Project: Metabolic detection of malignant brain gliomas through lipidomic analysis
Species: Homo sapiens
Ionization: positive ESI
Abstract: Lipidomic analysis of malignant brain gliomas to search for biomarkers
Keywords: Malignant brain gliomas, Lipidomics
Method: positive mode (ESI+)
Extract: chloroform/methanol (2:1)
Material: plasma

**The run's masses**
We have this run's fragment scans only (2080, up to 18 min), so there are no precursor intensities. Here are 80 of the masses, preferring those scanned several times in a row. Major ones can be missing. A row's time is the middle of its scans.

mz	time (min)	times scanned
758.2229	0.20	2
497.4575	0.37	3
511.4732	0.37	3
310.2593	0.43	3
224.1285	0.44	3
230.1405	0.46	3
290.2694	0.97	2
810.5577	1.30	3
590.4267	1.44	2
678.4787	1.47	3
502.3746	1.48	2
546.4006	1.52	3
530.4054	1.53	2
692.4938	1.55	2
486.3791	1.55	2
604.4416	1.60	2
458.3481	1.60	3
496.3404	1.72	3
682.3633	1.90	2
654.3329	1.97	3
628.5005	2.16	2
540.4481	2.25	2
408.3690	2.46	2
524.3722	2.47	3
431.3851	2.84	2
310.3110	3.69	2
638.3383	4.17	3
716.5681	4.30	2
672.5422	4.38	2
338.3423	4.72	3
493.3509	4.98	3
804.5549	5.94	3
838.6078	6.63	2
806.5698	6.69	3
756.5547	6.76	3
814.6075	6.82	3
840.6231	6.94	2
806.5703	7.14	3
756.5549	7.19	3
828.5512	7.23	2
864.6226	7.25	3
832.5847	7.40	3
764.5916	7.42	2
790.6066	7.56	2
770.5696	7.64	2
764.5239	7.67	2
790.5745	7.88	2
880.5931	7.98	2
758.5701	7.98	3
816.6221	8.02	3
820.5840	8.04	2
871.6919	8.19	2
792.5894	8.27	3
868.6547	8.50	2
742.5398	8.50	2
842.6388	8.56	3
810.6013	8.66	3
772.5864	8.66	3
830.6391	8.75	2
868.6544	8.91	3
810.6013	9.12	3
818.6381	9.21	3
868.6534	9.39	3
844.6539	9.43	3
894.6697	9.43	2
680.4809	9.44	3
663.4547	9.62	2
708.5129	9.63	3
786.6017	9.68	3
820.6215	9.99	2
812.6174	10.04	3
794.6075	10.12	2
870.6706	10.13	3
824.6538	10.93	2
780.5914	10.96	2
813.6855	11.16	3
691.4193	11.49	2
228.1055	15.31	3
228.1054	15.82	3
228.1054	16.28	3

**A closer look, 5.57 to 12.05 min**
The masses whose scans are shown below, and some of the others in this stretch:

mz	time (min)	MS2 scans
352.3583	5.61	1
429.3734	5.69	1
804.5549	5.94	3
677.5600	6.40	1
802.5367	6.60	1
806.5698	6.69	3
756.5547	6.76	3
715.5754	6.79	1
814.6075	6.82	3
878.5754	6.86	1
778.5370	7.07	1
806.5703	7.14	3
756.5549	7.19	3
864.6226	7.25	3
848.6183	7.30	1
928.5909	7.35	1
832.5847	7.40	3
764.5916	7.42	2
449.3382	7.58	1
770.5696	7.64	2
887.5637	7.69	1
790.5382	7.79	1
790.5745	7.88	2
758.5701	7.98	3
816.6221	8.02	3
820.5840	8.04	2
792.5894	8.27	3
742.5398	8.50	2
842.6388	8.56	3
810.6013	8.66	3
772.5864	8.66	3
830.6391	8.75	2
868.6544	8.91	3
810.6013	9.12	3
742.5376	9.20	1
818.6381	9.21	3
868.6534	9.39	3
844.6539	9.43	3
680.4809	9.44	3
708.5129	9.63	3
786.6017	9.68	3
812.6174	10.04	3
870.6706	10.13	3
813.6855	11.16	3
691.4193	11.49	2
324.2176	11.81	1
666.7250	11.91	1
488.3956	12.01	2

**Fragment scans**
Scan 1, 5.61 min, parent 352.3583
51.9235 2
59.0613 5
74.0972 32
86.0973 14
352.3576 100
Composition C23H46NO+; not identified further. Confidence 0.93.
Peak formulas, by exact mass: m/z 352.3576 C23H46NO+ (precursor); m/z 86.0973 C5H12N+; m/z 74.0972 C4H12N+

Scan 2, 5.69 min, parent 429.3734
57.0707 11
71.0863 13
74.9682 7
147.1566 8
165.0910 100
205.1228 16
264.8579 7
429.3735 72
Composition C29H49O2+; not identified further. A better scan would help confirm this. Confidence 0.96.
Peak formulas, by exact mass: m/z 429.3735 C29H49O2+ (precursor); m/z 205.1228 C13H17O2+; m/z 165.0910 C10H13O2+; m/z 71.0863 C5H11+; m/z 57.0707 C4H9+

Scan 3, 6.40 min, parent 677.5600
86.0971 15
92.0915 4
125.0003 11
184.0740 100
SM 32:0;O2, C37H77N2O6P, [M+H]+; sphingomyelin by its class-specific fragments.
Peak formulas, by exact mass: m/z 184.0740 C5H15NO4P+; m/z 125.0003 C2H6O4P+; m/z 86.0971 C5H12N+

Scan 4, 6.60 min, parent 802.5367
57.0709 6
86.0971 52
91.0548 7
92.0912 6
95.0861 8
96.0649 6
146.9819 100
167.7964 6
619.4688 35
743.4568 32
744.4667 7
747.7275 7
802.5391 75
[M+Na]+ of PC 36:5, C44H78NO8P. This ion alone may not settle the call. Confidence 0.93.
Peak formulas, by exact mass: m/z 802.5391 C44H78NNaO8P+ (precursor); m/z 146.9819 C2H5NaO4P+; m/z 95.0861 C7H11+; m/z 91.0548 C7H7+; m/z 86.0971 C5H12N+; m/z 57.0709 C4H9+

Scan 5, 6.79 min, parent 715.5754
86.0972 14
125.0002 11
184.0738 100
Fragments are those of a sphingomyelin. Mass fits SM 35:2;O2, C40H79N2O6P, as [M+H]+.
Peak formulas, by exact mass: m/z 184.0738 C5H15NO4P+; m/z 125.0002 C2H6O4P+; m/z 86.0972 C5H12N+

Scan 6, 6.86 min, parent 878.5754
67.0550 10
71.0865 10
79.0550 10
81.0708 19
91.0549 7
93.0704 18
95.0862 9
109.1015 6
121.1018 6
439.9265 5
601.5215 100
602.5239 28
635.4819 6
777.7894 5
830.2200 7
Fragments are those of a phosphatidylinositol. Mass fits PI 36:3, C45H81O13P, as [M+NH4]+.
Peak formulas, by exact mass: m/z 635.4819 C38H68O5P+; m/z 601.5215 C39H69O4+; m/z 121.1018 C9H13+; m/z 109.1015 C8H13+; m/z 95.0862 C7H11+; m/z 93.0704 C7H9+; m/z 91.0549 C7H7+; m/z 81.0708 C6H9+; m/z 79.0550 C6H7+; m/z 71.0865 C5H11+; m/z 67.0550 C5H7+

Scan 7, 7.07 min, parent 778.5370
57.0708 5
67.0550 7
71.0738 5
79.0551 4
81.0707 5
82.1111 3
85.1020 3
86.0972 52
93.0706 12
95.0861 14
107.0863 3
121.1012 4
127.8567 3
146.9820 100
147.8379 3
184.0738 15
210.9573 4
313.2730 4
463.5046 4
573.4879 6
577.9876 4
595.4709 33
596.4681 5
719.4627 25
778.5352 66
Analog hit: PC 34:1 | [M+Na]+ | delta -4.0313 | -H4. Ion C42H78NNaO8P+, neutral C42H78NO8P. Reads as four fewer hydrogens (two more double bonds or rings). The link is tentative.
Peak formulas, by exact mass: m/z 778.5352 C42H78NNaO8P+ (precursor); m/z 573.4879 C35H66NaO4+; m/z 146.9820 C2H5NaO4P+; m/z 121.1012 C9H13+; m/z 107.0863 C8H11+; m/z 95.0861 C7H11+; m/z 93.0706 C7H9+; m/z 86.0972 C5H12N+; m/z 81.0707 C6H9+; m/z 79.0551 C6H7+; m/z 67.0550 C5H7+

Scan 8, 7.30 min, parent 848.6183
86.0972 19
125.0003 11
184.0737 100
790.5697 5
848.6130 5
Composition C49H87NO8P+; not identified further. Confidence 0.99. Class: Glycerophospholipids.
Peak formulas, by exact mass: m/z 848.6130 C49H87NO8P+ (precursor); m/z 184.0737 C5H15NO4P+; m/z 125.0003 C2H6O4P+; m/z 86.0972 C5H12N+

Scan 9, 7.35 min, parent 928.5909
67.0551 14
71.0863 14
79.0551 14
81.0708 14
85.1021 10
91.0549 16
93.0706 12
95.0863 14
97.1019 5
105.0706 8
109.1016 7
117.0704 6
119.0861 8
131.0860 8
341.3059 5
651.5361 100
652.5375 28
PI 40:6, C49H83O13P, [M+NH4]+; phosphatidylinositol by its class-specific fragments.
Peak formulas, by exact mass: m/z 341.3059 C21H41O3+; m/z 131.0860 C10H11+; m/z 119.0861 C9H11+; m/z 117.0704 C9H9+; m/z 109.1016 C8H13+; m/z 105.0706 C8H9+; m/z 97.1019 C7H13+; m/z 95.0863 C7H11+; m/z 93.0706 C7H9+; m/z 91.0549 C7H7+; m/z 85.1021 C6H13+; m/z 81.0708 C6H9+; m/z 79.0551 C6H7+; m/z 71.0863 C5H11+; m/z 67.0551 C5H7+

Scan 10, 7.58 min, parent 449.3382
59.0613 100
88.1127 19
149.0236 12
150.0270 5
Tentative formulas, best first: C26H45N2O4+ 0.78. If right, neutral C26H44N2O4, [M+H]+. If C26H45N2O4+: assigned ions: 149.0236 C8H5O3+, 88.1127 C5H14N+, 59.0613 C2H7N2+.

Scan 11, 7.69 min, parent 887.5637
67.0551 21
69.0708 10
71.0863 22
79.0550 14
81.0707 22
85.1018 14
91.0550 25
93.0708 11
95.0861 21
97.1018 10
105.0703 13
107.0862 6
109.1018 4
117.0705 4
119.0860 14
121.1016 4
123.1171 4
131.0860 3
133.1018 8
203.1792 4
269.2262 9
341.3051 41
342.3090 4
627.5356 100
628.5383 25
A weak lead: PI 38:4, C47H83O13P, [M+H]+. Confidence 0.64.
Peak formulas, by exact mass: m/z 627.5356 C41H71O4+; m/z 133.1018 C10H13+; m/z 121.1016 C9H13+; m/z 119.0860 C9H11+; m/z 109.1018 C8H13+; m/z 107.0862 C8H11+; m/z 105.0703 C8H9+; m/z 97.1018 C7H13+; m/z 95.0861 C7H11+; m/z 93.0708 C7H9+; m/z 91.0550 C7H7+; m/z 85.1018 C6H13+; m/z 81.0707 C6H9+; m/z 79.0550 C6H7+; m/z 71.0863 C5H11+; m/z 69.0708 C5H9+; m/z 67.0551 C5H7+

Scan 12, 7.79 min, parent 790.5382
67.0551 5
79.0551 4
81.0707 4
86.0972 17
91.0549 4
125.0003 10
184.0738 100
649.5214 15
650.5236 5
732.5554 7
Tentative composition C45H77NO8P+. Confidence 0.86.
Peak formulas, by exact mass: m/z 184.0738 C5H15NO4P+; m/z 125.0003 C2H6O4P+; m/z 91.0549 C7H7+; m/z 86.0972 C5H12N+; m/z 81.0707 C6H9+; m/z 67.0551 C5H7+

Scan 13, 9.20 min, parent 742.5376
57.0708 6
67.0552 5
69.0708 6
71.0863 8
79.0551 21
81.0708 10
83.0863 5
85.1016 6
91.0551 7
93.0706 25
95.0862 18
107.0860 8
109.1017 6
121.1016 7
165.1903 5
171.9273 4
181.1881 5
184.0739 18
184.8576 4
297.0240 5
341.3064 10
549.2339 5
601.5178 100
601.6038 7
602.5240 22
Composition C41H77NO8P+; not identified further.

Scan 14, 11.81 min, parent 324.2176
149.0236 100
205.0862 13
Tentatively 2-O-(3-methylbutyl) 1-O-pentyl benzene-1,2-dicarboxylate, CCCCCOC(=O)c1ccccc1C(=O)OCCC(C)C or a related isomer (C18H26O4, [M+NH4]+). Confidence 0.51. Class: Benzene and substituted derivatives.
Peak formulas, by exact mass: m/z 149.0236 C8H5O3+

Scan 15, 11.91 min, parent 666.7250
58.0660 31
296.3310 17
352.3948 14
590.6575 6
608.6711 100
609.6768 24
Tentative formulas, best first: C43H92N3O+ 0.18. Low-mass fragments fit 58.0660 C3H8N+.

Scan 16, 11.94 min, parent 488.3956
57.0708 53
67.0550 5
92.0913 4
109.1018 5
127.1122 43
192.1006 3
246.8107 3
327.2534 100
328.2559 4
Tentative composition C27H54NO6+.
Peak formulas, by exact mass: m/z 327.2534 C19H35O4+; m/z 127.1122 C8H15O+; m/z 109.1018 C8H13+; m/z 67.0550 C5H7+; m/z 57.0708 C4H9+

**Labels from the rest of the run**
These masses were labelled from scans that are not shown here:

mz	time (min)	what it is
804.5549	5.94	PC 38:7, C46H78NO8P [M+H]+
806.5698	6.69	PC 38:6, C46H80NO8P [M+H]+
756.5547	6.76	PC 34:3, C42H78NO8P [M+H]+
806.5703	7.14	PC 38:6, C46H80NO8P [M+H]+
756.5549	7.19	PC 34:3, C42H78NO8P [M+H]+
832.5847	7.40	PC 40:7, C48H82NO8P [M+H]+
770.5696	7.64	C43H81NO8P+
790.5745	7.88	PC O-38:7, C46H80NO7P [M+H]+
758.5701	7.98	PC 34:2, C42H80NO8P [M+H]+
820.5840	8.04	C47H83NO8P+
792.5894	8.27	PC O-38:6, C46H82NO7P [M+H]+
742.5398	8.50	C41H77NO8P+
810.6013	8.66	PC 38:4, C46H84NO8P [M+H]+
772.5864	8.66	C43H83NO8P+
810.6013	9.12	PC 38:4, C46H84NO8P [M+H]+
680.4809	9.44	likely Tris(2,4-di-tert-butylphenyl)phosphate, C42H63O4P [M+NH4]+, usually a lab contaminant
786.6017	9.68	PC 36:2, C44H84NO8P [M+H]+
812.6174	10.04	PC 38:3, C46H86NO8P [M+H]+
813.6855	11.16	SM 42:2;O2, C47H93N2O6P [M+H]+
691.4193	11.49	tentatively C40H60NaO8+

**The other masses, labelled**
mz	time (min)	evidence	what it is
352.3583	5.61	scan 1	C23H46NO+
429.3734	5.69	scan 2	probably C29H49O2+
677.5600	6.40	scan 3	SM 32:0;O2, C37H77N2O6P [M+H]+
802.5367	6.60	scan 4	likely PC 36:5, C44H78NO8P [M+Na]+
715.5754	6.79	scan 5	SM 35:2;O2, C40H79N2O6P [M+H]+
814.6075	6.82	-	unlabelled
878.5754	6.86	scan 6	PI 36:3, C45H81O13P [M+NH4]+
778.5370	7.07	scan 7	probably C42H78NO8P [M+Na]+
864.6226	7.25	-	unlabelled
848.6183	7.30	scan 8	C49H87NO8P+
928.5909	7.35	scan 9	PI 40:6, C49H83O13P [M+NH4]+
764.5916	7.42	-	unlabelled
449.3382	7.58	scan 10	unlabelled
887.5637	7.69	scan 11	tentatively PI 38:4, C47H83O13P [M+H]+
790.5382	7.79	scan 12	tentatively C45H77NO8P+
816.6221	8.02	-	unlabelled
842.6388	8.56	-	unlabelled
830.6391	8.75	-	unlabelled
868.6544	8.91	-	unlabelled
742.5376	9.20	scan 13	probably C41H77NO8P+
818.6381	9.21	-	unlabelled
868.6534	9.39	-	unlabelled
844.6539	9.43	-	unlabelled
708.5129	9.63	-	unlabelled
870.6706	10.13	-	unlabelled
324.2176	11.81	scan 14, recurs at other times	tentatively 2-O-(3-methylbutyl) 1-O-pentyl benzene-1,2-dicarboxylate or an isomer, C18H26O4 [M+NH4]+, usually a lab contaminant (perhaps background, or a peak's tail)
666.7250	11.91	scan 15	unlabelled
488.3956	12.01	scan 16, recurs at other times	tentatively C27H54NO6+ (perhaps background, or a peak's tail)